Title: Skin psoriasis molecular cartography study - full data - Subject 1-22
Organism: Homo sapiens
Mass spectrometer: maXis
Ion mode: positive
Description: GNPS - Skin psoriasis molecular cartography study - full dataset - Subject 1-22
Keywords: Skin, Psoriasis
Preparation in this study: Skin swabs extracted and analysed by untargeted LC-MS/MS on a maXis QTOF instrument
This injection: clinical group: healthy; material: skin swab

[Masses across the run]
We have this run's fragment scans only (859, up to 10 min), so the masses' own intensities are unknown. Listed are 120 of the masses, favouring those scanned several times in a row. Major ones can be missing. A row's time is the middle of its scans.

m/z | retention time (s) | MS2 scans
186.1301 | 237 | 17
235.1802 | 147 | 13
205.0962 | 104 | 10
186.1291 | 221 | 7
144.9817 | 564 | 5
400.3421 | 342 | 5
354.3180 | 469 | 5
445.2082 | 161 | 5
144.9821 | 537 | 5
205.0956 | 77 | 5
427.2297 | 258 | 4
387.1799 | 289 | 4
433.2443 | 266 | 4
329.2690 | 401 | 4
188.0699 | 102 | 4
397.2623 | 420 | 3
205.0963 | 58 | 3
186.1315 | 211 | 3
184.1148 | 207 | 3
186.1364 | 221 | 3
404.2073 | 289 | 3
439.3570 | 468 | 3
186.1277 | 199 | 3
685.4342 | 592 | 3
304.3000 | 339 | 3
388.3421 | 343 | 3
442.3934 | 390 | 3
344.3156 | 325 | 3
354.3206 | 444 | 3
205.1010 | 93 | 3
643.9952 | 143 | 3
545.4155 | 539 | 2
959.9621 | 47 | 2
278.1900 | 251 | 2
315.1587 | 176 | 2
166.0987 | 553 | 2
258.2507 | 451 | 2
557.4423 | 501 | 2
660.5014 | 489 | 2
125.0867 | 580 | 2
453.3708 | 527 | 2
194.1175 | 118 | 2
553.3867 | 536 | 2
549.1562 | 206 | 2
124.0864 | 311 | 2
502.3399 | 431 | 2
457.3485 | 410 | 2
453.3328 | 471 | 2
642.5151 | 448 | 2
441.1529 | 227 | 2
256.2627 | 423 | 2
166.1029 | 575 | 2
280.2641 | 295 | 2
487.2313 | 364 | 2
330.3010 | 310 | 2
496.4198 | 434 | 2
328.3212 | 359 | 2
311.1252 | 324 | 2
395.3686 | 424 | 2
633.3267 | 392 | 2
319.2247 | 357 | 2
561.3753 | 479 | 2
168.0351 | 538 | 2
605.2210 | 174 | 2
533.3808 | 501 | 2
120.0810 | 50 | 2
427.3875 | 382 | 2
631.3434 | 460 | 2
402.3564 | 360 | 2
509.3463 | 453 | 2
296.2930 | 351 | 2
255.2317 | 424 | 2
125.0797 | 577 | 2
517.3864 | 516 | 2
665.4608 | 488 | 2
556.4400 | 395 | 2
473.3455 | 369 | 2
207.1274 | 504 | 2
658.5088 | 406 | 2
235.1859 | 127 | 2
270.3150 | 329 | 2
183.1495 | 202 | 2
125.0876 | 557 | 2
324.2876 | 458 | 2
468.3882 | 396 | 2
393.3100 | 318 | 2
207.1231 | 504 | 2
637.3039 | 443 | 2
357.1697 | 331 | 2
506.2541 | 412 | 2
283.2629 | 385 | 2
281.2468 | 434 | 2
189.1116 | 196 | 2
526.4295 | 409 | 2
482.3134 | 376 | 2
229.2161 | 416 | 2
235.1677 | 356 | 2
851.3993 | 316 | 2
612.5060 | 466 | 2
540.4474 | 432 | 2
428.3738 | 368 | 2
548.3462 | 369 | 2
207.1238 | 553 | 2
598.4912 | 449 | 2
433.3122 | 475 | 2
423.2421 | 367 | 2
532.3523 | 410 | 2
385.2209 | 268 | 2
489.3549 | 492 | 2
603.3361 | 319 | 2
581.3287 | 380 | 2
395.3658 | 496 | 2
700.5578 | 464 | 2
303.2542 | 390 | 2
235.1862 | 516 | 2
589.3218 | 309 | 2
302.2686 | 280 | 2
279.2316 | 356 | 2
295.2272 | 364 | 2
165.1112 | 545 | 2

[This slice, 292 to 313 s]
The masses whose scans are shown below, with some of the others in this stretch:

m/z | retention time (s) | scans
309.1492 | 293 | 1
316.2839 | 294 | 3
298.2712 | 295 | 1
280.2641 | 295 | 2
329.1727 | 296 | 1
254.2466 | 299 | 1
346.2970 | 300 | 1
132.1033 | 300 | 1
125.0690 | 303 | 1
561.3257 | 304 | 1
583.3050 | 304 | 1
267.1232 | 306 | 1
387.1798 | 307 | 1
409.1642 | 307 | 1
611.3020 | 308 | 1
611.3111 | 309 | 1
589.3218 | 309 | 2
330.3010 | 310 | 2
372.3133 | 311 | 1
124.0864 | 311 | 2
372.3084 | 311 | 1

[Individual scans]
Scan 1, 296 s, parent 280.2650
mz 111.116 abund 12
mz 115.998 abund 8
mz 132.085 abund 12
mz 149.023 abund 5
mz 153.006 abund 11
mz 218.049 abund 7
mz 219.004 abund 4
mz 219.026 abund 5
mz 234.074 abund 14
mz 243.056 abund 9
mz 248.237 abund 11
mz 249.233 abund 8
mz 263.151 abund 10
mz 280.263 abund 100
Best ion formula, uncertain: C18H34NO+. A better scan would help confirm this.

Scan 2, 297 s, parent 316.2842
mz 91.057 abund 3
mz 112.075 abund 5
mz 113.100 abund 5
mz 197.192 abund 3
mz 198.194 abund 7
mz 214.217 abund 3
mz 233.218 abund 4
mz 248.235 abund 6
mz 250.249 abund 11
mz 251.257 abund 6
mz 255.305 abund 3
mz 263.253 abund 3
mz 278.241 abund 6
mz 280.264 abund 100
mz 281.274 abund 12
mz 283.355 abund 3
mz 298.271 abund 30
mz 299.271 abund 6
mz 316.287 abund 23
Composition C18H38NO3+; not identified further.
Chance of each structure for C18H37NO3 [M+H]+: Prosopine, CC(O)CCCCCCCCCCC1CCC(O)C(CO)N1 0.13 | none of these 0.87
Peaks: 112.075 = C6H10NO+ | 248.235 = C17H30N+ | 280.264 = C18H34NO+ loss of 2 H2O | 316.287 = precursor

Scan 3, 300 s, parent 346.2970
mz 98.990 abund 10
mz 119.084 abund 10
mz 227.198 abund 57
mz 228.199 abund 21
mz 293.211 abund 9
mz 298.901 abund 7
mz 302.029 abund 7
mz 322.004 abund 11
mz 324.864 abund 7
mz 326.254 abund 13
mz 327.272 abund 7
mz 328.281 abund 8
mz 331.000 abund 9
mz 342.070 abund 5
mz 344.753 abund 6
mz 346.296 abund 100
Best ion formula, uncertain: C19H40NO4+. A better scan would help confirm this.

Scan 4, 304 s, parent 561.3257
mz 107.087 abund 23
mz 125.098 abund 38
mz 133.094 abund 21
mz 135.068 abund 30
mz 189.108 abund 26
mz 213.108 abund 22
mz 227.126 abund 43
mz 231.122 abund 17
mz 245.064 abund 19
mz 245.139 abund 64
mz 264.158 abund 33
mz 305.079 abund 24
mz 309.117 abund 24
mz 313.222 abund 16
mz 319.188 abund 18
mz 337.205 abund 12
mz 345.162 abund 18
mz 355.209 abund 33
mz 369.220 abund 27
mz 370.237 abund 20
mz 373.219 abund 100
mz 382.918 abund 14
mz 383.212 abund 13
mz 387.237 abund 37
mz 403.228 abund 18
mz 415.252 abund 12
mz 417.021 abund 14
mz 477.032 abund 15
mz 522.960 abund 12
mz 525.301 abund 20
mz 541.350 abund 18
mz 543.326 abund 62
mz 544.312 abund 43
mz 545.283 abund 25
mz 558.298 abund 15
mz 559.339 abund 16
Composition C28H49O11+; not identified further. A better scan would help confirm this.

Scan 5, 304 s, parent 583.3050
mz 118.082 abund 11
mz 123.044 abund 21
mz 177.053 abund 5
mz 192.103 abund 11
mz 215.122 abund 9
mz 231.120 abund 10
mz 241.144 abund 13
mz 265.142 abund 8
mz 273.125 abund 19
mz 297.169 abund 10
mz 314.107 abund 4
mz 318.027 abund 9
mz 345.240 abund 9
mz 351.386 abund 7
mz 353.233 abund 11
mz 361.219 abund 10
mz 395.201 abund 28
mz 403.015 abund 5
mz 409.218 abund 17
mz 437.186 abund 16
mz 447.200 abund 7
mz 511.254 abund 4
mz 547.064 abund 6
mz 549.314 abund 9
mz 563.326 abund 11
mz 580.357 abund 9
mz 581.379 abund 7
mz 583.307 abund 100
Best ion formula, uncertain: C28H48NaO11+. This ion alone may not settle the call.
Peaks: 123.044 = C7H7O2+ | 177.053 = C8H10NaO3+ | 231.120 = C9H20NaO5+ | 241.144 = C13H21O4+ | 297.169 = C16H25O5+ | 353.233 = C20H33O5+ | 395.201 = C19H32NaO7+ loss of C9H16O4 | 409.218 = C20H34NaO7+ loss of C8H14O4 | 583.307 = precursor

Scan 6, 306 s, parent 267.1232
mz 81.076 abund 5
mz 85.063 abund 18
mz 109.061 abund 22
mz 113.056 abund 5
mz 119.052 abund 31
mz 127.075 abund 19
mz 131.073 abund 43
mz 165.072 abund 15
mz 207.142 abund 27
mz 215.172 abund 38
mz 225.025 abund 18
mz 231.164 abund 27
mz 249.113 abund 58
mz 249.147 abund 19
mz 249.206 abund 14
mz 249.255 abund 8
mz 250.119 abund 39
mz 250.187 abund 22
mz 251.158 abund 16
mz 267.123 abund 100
Composition C14H19O5+; not identified further. A better scan would help confirm this. Some main peaks are unassigned, so the spectrum may be mixed.

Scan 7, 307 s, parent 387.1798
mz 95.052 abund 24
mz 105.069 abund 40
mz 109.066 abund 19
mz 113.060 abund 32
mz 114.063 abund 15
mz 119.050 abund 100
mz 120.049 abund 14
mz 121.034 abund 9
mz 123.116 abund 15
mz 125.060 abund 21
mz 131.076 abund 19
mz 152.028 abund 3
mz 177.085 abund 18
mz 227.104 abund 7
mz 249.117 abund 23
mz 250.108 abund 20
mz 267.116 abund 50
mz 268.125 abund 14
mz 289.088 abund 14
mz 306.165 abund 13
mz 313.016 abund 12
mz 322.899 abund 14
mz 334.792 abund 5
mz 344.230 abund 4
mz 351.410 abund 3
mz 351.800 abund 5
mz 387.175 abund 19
Best ion formula, uncertain: C22H27O6+.
Chance of each structure for C22H26O6 [M+H]+: Cc1ccc(C2OC3COC(c4ccc(C)cc4)OC3C(C(O)CO)O2)cc1 0.38 | Cc1ccc(C2OCC(C(O)C(O)C3COC(c4ccc(C)cc4)O3)O2)cc1 0.06 | CCC(C)CC(OOC(=O)c1cccc(C)c1)OOC(=O)c1cccc(C)c1 0.03 | none of these 0.53
Peaks: 105.069 = C8H9+ | 109.066 = C7H9O+ | 113.060 = C6H9O2+ | 119.050 = C8H7O+ | 123.116 = C9H15+ | 125.060 = C7H9O2+ | 267.116 = C21H15+ | 268.125 = C21H16+• | 289.088 = C19H13O3+ | 387.175 = precursor

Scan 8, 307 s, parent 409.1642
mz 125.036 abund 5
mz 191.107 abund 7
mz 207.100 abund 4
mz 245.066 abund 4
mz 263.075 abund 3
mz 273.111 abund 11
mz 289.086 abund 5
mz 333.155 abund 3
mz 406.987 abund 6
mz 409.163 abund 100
Best ion formula, uncertain: C22H26NaO6+. A better scan would help confirm this.
Chance of each structure for C22H26O6 [M+Na]+: Cc1ccc(C2OC3COC(c4ccc(C)cc4)OC3C(C(O)CO)O2)cc1 0.13 | none of these 0.87
Peaks: 191.107 = C12H15O2+ | 289.086 = C19H13O3+ | 409.163 = precursor

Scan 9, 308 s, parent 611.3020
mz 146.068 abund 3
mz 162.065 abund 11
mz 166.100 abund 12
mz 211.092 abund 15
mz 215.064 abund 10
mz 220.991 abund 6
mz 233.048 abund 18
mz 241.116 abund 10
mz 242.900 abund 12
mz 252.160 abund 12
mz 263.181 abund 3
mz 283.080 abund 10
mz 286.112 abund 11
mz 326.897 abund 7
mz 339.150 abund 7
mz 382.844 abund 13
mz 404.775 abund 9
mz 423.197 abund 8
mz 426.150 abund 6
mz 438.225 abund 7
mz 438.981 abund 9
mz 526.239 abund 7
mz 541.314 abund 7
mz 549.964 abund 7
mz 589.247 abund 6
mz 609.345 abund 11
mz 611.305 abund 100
Best ion formula, uncertain: C29H48NaO12+. A better scan would help confirm this.

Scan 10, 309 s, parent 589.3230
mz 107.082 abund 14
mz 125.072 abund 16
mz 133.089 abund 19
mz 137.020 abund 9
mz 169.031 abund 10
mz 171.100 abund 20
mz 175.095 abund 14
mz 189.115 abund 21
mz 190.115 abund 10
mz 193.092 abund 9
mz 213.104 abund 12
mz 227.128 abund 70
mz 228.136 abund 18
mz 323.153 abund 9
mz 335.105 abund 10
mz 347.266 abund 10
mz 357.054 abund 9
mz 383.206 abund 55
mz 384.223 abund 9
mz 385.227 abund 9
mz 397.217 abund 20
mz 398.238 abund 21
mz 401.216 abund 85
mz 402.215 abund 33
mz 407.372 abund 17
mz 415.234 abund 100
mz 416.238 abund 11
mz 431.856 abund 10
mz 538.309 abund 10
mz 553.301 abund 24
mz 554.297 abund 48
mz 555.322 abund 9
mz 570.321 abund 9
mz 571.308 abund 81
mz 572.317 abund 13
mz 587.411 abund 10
Best ion formula, uncertain: C29H49O12+.
Peaks: 175.095 = C8H15O4+ | 227.128 = C12H19O4+ | 383.206 = C20H31O7+ | 401.216 = C20H33O8+ loss of C9H16O4 | 415.234 = C21H35O8+ loss of C8H14O4 | 553.301 = C29H45O10+ loss of 2 H2O | 571.308 = C29H47O11+ loss of H2O | 572.317 = C29H48O11+•

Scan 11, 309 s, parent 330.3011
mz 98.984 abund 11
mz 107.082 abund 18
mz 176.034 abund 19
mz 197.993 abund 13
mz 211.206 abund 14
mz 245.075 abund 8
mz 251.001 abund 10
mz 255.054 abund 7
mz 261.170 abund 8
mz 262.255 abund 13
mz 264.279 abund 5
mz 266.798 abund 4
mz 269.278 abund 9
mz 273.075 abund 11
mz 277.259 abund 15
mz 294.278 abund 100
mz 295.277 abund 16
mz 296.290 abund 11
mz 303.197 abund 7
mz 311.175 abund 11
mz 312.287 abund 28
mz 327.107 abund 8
Composition C19H40NO3+; not identified further.
Chance of each structure for C19H39NO3 [M+H]+: Penaresidin A, CCC(C)C(O)CCCCCCCCCCC1NC(CO)C1O 0.13 | Penaresidin B, CC(C)CC(O)CCCCCCCCCCC1NC(CO)C1O 0.07 | CCCCCCCCCCCCCCC(O)CC(=O)NCCO (in silico) 0.03 | none of these 0.77
Peaks: 211.206 = C14H27O+ loss of C5H13NO2 | 294.278 = C19H36NO+ loss of 2 H2O | 312.287 = C19H38NO2+ loss of H2O

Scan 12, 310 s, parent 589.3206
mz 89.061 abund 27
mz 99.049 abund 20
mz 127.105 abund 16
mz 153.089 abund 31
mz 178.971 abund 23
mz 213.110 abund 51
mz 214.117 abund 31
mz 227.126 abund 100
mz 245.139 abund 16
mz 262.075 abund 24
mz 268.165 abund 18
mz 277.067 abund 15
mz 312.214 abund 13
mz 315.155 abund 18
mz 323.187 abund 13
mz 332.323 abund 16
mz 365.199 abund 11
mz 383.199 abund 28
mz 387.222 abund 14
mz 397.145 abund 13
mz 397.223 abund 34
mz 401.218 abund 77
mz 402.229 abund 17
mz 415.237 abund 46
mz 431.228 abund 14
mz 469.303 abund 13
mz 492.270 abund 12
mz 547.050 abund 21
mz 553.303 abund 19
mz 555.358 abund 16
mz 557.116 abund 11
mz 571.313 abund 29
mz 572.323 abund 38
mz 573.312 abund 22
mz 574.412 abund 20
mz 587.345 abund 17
Composition C29H49O12+; not identified further. A better scan would help confirm this.

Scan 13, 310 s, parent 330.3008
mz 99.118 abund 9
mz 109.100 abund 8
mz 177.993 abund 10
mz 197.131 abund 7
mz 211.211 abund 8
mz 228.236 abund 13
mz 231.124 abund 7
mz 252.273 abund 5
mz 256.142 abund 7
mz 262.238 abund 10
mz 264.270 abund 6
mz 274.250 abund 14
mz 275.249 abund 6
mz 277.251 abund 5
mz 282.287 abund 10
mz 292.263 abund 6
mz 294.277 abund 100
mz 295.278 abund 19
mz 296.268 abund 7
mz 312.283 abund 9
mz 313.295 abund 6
Composition C19H40NO3+; not identified further. A better scan would help confirm this.
Peaks: 99.118 = C7H15+ | 262.238 = C14H32NO3+ loss of C5H8 | 264.270 = C18H34N+ | 277.251 = C19H33O+ loss of 2 H2O + NH3 | 294.277 = C19H36NO+ loss of 2 H2O

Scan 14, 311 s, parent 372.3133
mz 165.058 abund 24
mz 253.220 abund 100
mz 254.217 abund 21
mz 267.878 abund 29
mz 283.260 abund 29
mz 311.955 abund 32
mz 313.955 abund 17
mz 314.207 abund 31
Best ion formula, uncertain: C21H42NO4+. A better scan would help confirm this. Some main peaks are unassigned, so the spectrum may be mixed.

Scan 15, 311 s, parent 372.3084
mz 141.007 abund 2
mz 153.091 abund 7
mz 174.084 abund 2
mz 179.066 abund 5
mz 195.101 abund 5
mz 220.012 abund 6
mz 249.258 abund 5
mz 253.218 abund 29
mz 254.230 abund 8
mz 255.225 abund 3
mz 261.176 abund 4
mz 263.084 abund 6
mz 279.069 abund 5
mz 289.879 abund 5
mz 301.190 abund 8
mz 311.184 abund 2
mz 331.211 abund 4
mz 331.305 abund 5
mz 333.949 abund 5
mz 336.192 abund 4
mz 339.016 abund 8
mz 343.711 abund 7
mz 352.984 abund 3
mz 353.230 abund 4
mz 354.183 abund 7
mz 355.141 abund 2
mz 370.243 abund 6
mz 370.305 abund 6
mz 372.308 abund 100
Best ion formula, uncertain: C21H42NO4+. A better scan would help confirm this.

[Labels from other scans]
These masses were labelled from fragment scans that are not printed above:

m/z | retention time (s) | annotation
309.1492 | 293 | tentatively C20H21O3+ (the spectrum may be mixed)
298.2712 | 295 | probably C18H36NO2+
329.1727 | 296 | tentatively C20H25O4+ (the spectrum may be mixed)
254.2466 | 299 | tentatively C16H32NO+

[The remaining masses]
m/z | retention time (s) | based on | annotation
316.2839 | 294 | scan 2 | C18H38NO3+
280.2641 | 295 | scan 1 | tentatively C18H34NO+
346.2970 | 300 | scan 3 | tentatively C19H40NO4+
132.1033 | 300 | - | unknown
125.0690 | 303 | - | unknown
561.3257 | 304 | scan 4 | probably C28H49O11+
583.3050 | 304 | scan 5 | tentatively C28H48NaO11+
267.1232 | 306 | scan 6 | probably C14H19O5+ (the spectrum may be mixed)
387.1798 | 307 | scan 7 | tentatively C22H27O6+
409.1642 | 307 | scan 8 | tentatively C22H26NaO6+
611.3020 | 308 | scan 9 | tentatively C29H48NaO12+
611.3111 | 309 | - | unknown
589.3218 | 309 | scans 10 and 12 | tentatively C29H49O12+
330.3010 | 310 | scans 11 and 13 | C19H40NO3+
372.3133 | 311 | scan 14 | tentatively C21H42NO4+ (the spectrum may be mixed)
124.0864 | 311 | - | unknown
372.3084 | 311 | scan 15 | tentatively C21H42NO4+